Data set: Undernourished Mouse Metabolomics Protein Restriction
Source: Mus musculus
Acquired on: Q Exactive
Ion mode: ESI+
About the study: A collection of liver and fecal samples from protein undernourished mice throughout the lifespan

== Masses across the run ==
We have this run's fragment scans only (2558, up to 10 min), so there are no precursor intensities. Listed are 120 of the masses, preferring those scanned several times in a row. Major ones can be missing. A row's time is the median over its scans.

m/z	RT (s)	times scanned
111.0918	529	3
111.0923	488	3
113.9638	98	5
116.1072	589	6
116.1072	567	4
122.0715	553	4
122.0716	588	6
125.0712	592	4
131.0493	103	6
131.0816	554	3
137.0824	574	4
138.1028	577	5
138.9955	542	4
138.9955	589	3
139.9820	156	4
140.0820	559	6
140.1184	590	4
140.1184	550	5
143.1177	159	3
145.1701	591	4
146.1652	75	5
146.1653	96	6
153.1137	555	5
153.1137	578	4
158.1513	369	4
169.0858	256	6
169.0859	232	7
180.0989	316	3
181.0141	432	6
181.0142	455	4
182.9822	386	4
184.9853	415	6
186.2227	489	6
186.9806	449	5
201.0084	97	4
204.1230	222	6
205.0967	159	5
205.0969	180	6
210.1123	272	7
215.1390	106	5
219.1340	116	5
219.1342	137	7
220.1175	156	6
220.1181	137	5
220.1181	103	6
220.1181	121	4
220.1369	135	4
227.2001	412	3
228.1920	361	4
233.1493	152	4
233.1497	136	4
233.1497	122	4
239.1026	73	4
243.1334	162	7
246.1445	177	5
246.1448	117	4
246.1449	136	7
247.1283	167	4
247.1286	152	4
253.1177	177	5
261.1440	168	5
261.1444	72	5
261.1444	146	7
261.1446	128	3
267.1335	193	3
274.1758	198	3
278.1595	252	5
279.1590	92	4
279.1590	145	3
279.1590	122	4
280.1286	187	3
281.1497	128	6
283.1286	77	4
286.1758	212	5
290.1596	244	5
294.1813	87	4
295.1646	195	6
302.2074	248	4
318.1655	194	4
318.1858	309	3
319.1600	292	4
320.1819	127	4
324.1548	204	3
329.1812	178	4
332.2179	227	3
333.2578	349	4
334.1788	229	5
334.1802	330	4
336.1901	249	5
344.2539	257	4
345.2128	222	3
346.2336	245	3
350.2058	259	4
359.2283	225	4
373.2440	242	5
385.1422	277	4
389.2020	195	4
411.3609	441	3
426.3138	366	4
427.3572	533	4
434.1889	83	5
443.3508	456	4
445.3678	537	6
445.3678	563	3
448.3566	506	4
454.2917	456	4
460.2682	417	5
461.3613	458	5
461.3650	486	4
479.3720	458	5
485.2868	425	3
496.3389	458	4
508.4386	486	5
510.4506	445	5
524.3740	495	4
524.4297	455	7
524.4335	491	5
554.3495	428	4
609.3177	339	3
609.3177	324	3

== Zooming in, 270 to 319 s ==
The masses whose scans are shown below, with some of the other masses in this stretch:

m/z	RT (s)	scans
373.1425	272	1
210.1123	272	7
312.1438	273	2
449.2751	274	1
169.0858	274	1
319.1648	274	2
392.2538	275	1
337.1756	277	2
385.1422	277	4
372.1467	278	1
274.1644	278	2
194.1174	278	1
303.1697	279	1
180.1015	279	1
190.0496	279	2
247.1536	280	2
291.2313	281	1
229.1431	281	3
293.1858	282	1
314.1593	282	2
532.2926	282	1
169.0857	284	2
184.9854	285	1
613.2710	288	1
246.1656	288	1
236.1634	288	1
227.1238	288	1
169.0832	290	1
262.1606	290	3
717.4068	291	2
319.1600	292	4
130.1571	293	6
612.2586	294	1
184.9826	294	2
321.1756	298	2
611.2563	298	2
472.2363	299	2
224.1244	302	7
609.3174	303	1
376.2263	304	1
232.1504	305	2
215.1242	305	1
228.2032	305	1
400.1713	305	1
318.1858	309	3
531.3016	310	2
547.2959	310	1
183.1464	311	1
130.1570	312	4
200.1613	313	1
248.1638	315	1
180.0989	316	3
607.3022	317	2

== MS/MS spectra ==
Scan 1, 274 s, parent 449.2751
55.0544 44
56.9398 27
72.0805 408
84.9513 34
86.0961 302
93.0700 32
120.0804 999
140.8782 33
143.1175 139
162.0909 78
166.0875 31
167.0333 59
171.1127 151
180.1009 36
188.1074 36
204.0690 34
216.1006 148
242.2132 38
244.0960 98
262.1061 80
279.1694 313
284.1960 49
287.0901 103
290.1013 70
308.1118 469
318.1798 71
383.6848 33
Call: Ion C23H37N4O5+, likely [M+H]+ of C23H36N4O5; structure open. Estimated probability 0.95. Likely class: Polypeptides.
Fragment ions: m/z 55.0544 C4H7+ | m/z 72.0805 C4H10N+ | m/z 86.0961 C5H12N+ | m/z 120.0804 C8H10N+ | m/z 143.1175 C7H15N2O+ | m/z 162.0909 C10H12NO+ | m/z 167.0333 C8H7O4+ | m/z 171.1127 C8H15N2O2+ | m/z 216.1006 C13H14NO2+ | m/z 244.0960 C14H14NO3+ | m/z 262.1061 C14H16NO4+ | m/z 279.1694 C15H23N2O3+ | m/z 284.1960 C14H26N3O3+ | m/z 290.1013 C15H16NO5+ | m/z 308.1118 C13H16N4O5+• | m/z 318.1798 C17H24N3O3+

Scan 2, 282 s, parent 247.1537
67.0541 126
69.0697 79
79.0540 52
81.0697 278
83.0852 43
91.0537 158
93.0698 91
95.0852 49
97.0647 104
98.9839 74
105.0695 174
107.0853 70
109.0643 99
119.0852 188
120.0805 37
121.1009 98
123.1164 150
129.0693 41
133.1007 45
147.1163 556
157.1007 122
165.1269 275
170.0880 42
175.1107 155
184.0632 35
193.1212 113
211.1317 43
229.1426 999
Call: Ion C12H23O5+, likely [M+H]+ of C12H22O5; structure open. Estimated probability 0.98.
Fragment ions: m/z 67.0541 C5H7+ | m/z 69.0697 C5H9+ | m/z 79.0540 C6H7+ | m/z 81.0697 C6H9+ | m/z 83.0852 C6H11+ | m/z 91.0537 C7H7+ | m/z 93.0698 C7H9+ | m/z 95.0852 C7H11+ | m/z 97.0647 C6H9O+ | m/z 105.0695 C8H9+ | m/z 107.0853 C8H11+ | m/z 109.0643 C7H9O+ | m/z 119.0852 C9H11+ | m/z 121.1009 C9H13+ | m/z 123.1164 C9H15+ | m/z 129.0693 C10H9+ | m/z 133.1007 C10H13+ | m/z 147.1163 C11H15+ | m/z 157.1007 C12H13+ | m/z 165.1269 C11H17O+ | m/z 175.1107 C12H15O+ | m/z 193.1212 C12H17O2+ loss of 3 H2O | m/z 211.1317 C12H19O3+ loss of 2 H2O | m/z 229.1426 C12H21O4+ loss of H2O

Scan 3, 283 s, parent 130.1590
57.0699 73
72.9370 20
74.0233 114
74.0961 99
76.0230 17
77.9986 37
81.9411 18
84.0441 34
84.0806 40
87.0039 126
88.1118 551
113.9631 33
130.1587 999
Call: The ion is C8H20N+. Estimated probability 1.00. Likely class: Organonitrogen compounds.
Fragment ions: m/z 57.0699 C4H9+ loss of C4H11N | m/z 74.0961 C4H12N+ loss of C4H8 | m/z 88.1118 C5H14N+ loss of C3H6 | m/z 130.1587 precursor

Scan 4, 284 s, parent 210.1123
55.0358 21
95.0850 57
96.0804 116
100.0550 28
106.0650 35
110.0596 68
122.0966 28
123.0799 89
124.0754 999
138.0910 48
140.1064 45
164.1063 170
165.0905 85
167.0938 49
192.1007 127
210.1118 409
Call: Ion C11H16NO3+, likely [M+H]+ of C11H15NO3; structure open. Estimated probability 0.78.
Fragment ions: m/z 95.0850 C7H11+ | m/z 96.0804 C6H10N+ | m/z 110.0596 C6H8NO+ | m/z 123.0799 C8H11O+ loss of C3H5NO2 | m/z 124.0754 C7H10NO+ loss of C4H6O2 | m/z 138.0910 C8H12NO+ loss of C3H4O2 | m/z 140.1064 C8H14NO+ loss of C3H2O2 | m/z 164.1063 C10H14NO+ loss of CH2O2 | m/z 165.0905 C10H13O2+ loss of CH3NO | m/z 192.1007 C11H14NO2+ loss of H2O | m/z 210.1118 precursor

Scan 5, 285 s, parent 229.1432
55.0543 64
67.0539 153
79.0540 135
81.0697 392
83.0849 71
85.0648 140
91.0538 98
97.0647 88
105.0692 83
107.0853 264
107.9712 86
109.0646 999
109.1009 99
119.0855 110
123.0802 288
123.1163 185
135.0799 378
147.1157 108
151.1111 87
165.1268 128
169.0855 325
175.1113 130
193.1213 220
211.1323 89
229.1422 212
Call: Elutes with scan 2, and together they fit one molecule, C12H22O5, as [M+H]+ there and [M+H-H2O]+ here. That would make the ion C12H21O4+.
Fragment ions: m/z 55.0543 C4H7+ | m/z 67.0539 C5H7+ | m/z 79.0540 C6H7+ | m/z 81.0697 C6H9+ | m/z 83.0849 C6H11+ | m/z 85.0648 C5H9O+ | m/z 91.0538 C7H7+ | m/z 97.0647 C6H9O+ | m/z 105.0692 C8H9+ | m/z 107.0853 C8H11+ | m/z 109.0646 C7H9O+ | m/z 109.1009 C8H13+ | m/z 119.0855 C9H11+ | m/z 123.0802 C8H11O+ | m/z 123.1163 C9H15+ | m/z 135.0799 C9H11O+ | m/z 147.1157 C11H15+ | m/z 151.1111 C10H15O+ loss of C2H6O3 | m/z 165.1268 C11H17O+ loss of CH2O2 + H2O | m/z 169.0855 C9H13O3+ loss of C3H8O | m/z 175.1113 C12H15O+ loss of 3 H2O | m/z 193.1213 C12H17O2+ loss of 2 H2O | m/z 211.1323 C12H19O3+ loss of H2O | m/z 229.1422 precursor

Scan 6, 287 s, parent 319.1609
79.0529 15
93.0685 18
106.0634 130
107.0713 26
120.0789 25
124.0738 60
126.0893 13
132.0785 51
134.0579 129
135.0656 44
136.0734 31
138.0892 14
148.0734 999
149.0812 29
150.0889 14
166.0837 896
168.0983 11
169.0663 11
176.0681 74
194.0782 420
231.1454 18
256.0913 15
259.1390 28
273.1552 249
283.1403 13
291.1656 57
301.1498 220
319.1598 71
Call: Neutral losses: H2O to 301.1498, CH2O2 to 273.1552. Ranked ion formulas (unconfirmed): C12H23N4O6+, score 0.30. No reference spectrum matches.

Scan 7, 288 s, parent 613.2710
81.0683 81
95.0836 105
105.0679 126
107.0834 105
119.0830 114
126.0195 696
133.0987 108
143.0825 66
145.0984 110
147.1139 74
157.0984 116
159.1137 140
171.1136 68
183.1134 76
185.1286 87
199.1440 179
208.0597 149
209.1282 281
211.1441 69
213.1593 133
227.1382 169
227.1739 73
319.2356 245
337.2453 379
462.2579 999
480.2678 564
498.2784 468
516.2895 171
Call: Tentative composition C26H47N2O10S2+. What was isolated is the M+2 isotope of that ion. Estimated probability 0.51.

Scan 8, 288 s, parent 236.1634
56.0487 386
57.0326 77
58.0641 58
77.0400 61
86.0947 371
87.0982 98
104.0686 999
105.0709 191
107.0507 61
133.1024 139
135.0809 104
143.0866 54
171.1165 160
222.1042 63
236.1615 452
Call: Tentative composition C14H22NO2+. The call may need more than this one scan.

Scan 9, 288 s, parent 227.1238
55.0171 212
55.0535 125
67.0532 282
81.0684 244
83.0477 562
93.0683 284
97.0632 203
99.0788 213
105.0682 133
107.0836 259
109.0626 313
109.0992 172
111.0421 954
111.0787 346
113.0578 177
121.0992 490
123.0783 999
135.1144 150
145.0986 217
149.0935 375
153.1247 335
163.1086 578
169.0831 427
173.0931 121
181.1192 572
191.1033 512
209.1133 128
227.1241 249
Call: Tentative composition C10H20NaO4+. The call may need more than this one scan. Estimated probability 0.76.
Fragment ions: m/z 55.0171 C3H3O+ | m/z 55.0535 C4H7+ | m/z 67.0532 C5H7+ | m/z 97.0632 C4H10NaO+ | m/z 109.0626 C5H10NaO+ | m/z 111.0421 C4H8NaO2+ | m/z 111.0787 C5H12NaO+ | m/z 113.0578 C4H10NaO2+ | m/z 123.0783 C6H12NaO+ | m/z 149.0935 C8H14NaO+ loss of C2H6O3 | m/z 153.1247 C8H18NaO+ loss of C2H2O3 | m/z 163.1086 C9H16NaO+ loss of CH2O2 + H2O | m/z 169.0831 C7H14NaO3+ loss of C3H6O | m/z 181.1192 C9H18NaO2+ loss of CH2O2 | m/z 209.1133 C10H18NaO3+ loss of H2O | m/z 227.1241 precursor

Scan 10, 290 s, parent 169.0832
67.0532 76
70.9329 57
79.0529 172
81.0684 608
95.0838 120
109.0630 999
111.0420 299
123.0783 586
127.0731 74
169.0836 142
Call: Neutral losses: CH2O2 to 123.0783, C2H4O2 to 109.0630, C2H2O3 to 95.0838. No formula scored well. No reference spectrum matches.

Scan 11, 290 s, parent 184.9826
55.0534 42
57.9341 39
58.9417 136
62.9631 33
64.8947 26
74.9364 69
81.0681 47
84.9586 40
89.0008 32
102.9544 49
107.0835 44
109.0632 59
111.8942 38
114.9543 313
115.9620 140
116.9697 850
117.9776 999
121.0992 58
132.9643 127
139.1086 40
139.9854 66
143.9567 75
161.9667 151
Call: Reads as inorganic or metal-containing ion. Estimated probability 0.80.

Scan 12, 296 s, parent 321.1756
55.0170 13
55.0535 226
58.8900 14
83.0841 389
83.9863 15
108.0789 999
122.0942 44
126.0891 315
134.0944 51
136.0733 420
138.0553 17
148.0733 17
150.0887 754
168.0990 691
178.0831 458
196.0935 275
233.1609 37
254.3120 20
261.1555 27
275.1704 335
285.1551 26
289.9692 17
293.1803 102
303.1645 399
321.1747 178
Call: Neutral losses: H2O to 303.1645, CO to 293.1803, CH2O2 to 275.1704. By mass alone: 55.0535 C4H7+. No formula scored well. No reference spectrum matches.

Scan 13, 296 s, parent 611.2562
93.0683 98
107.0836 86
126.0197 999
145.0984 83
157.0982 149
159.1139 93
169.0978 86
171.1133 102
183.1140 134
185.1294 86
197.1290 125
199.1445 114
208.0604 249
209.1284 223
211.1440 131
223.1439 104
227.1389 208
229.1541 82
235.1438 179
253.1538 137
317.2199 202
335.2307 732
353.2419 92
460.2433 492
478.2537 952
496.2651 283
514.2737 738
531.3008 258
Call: Neutral losses: SO3 to 531.3008. No formula scored well. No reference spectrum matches.

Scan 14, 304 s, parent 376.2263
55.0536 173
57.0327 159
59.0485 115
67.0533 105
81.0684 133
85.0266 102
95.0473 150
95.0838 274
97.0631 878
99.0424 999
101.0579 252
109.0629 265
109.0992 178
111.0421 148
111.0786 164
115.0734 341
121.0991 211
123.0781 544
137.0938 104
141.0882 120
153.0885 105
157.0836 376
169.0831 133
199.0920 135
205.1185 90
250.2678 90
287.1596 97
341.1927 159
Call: By mass alone: 59.0485 C3H7O+, 57.0327 C3H5O+, 55.0536 C4H7+. No formula scored well. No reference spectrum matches.

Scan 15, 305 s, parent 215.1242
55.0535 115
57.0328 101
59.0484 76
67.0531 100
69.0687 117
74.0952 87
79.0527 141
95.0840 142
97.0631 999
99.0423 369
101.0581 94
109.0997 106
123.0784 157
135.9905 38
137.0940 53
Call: By mass alone: 74.0952 C4H12N+, 59.0484 C3H7O+. No formula scored well. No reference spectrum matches.

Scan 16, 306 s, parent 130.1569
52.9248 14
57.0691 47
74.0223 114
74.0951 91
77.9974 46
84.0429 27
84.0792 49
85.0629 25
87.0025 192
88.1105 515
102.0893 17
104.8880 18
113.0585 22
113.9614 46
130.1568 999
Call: Neutral losses: C3H6 to 88.1105, C4H8 to 74.0951. By mass alone: 57.0691 C4H9+. No formula scored well. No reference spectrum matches.

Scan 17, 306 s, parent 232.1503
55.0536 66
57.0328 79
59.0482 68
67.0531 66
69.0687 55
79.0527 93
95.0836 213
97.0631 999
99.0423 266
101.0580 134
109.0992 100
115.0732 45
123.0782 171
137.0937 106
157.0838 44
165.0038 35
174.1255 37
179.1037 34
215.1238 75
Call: No formula scored well. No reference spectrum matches.

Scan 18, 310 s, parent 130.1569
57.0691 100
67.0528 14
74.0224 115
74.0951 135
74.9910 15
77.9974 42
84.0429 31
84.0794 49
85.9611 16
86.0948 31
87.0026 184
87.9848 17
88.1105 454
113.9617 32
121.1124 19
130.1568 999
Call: Neutral losses: C3H6 to 88.1105, C4H8 to 74.0951. By mass alone: 57.0691 C4H9+. No formula scored well. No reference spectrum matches.

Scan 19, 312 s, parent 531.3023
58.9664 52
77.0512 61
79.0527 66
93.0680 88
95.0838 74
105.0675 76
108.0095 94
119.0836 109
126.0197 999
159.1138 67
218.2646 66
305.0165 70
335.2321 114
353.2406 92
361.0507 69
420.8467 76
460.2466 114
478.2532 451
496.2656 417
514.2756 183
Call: Tentative composition C26H45N2O7S+. What was isolated is the M+2 isotope of that ion.

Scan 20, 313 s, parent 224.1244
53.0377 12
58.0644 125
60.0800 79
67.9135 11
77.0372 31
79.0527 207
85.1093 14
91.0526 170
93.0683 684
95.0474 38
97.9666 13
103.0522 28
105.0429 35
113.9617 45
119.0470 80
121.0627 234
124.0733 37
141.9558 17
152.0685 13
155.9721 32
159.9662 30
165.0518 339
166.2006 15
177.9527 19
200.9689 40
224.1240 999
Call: Neutral losses: C3H9N to 165.0518. By mass alone: 60.0800 C3H10N+, 58.0644 C3H8N+. No formula scored well. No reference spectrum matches.

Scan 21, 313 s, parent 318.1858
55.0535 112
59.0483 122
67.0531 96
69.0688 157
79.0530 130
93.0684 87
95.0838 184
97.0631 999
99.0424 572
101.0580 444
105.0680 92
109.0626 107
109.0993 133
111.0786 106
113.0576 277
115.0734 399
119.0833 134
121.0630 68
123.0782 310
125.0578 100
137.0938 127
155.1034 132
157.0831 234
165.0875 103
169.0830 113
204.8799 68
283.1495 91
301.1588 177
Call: Neutral losses: NH3 to 301.1588. By mass alone: 69.0688 C5H9+, 59.0483 C3H7O+, 55.0535 C4H7+. No formula scored well. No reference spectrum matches.

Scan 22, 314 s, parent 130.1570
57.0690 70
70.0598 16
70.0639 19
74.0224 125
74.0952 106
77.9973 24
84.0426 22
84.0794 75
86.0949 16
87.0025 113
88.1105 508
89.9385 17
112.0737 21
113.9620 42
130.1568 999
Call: Neutral losses: C3H6 to 88.1105, C4H8 to 74.0952. By mass alone: 57.0690 C4H9+. No formula scored well. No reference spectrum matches.

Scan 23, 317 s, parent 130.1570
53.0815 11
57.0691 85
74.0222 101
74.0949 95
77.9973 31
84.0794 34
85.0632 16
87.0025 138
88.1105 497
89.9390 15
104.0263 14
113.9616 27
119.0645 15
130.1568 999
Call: Neutral losses: C3H6 to 88.1105, C4H8 to 74.0949. By mass alone: 57.0691 C4H9+. No formula scored well. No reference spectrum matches.

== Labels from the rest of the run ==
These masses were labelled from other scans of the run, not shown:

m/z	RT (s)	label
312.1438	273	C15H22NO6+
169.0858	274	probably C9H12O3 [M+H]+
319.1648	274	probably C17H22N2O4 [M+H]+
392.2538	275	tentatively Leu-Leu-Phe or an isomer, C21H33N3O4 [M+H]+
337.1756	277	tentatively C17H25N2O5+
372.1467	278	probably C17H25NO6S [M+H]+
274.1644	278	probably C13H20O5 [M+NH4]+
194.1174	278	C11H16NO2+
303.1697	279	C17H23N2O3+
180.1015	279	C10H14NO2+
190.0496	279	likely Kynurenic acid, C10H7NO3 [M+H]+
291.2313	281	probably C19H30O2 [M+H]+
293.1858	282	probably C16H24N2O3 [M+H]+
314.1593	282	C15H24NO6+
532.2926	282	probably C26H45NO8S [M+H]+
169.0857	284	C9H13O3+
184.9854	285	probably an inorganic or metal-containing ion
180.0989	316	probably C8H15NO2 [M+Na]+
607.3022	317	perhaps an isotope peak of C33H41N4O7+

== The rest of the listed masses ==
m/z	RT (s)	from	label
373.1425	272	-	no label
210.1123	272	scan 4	probably C11H15NO3 [M+H]+
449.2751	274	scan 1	probably C23H36N4O5 [M+H]+
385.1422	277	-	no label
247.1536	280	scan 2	probably C12H22O5 [M+H]+
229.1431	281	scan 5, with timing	probably [M+H-H2O]+ of the molecule that gives 247.1536 (C12H22O5)
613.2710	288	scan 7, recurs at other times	perhaps an isotope peak of C26H47N2O10S2+ (perhaps background, or a peak's tail)
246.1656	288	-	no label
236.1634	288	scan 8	tentatively C14H22NO2+
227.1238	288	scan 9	tentatively C10H20NaO4+
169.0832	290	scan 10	no label
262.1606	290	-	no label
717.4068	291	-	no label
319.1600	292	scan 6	no label
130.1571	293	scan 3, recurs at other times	C8H20N+ (perhaps background, or a peak's tail)
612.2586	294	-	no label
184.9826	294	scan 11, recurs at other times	probably an inorganic or metal-containing ion (perhaps background, or a peak's tail)
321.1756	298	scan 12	no label
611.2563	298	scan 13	no label
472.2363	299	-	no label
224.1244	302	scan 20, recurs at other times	no label (perhaps background, or a peak's tail)
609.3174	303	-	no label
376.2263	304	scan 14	no label
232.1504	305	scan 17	no label
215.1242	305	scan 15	no label
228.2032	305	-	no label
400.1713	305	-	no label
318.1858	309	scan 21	no label
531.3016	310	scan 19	perhaps an isotope peak of C26H45N2O7S+
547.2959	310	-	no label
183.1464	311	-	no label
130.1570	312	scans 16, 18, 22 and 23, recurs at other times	no label (perhaps background, or a peak's tail)
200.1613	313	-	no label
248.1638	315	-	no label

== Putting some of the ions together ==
- At 280 s, 2 masses probably come from one molecule, C12H22O5: 247.1536 [M+H]+ and 229.1431 [M+H-H2O]+.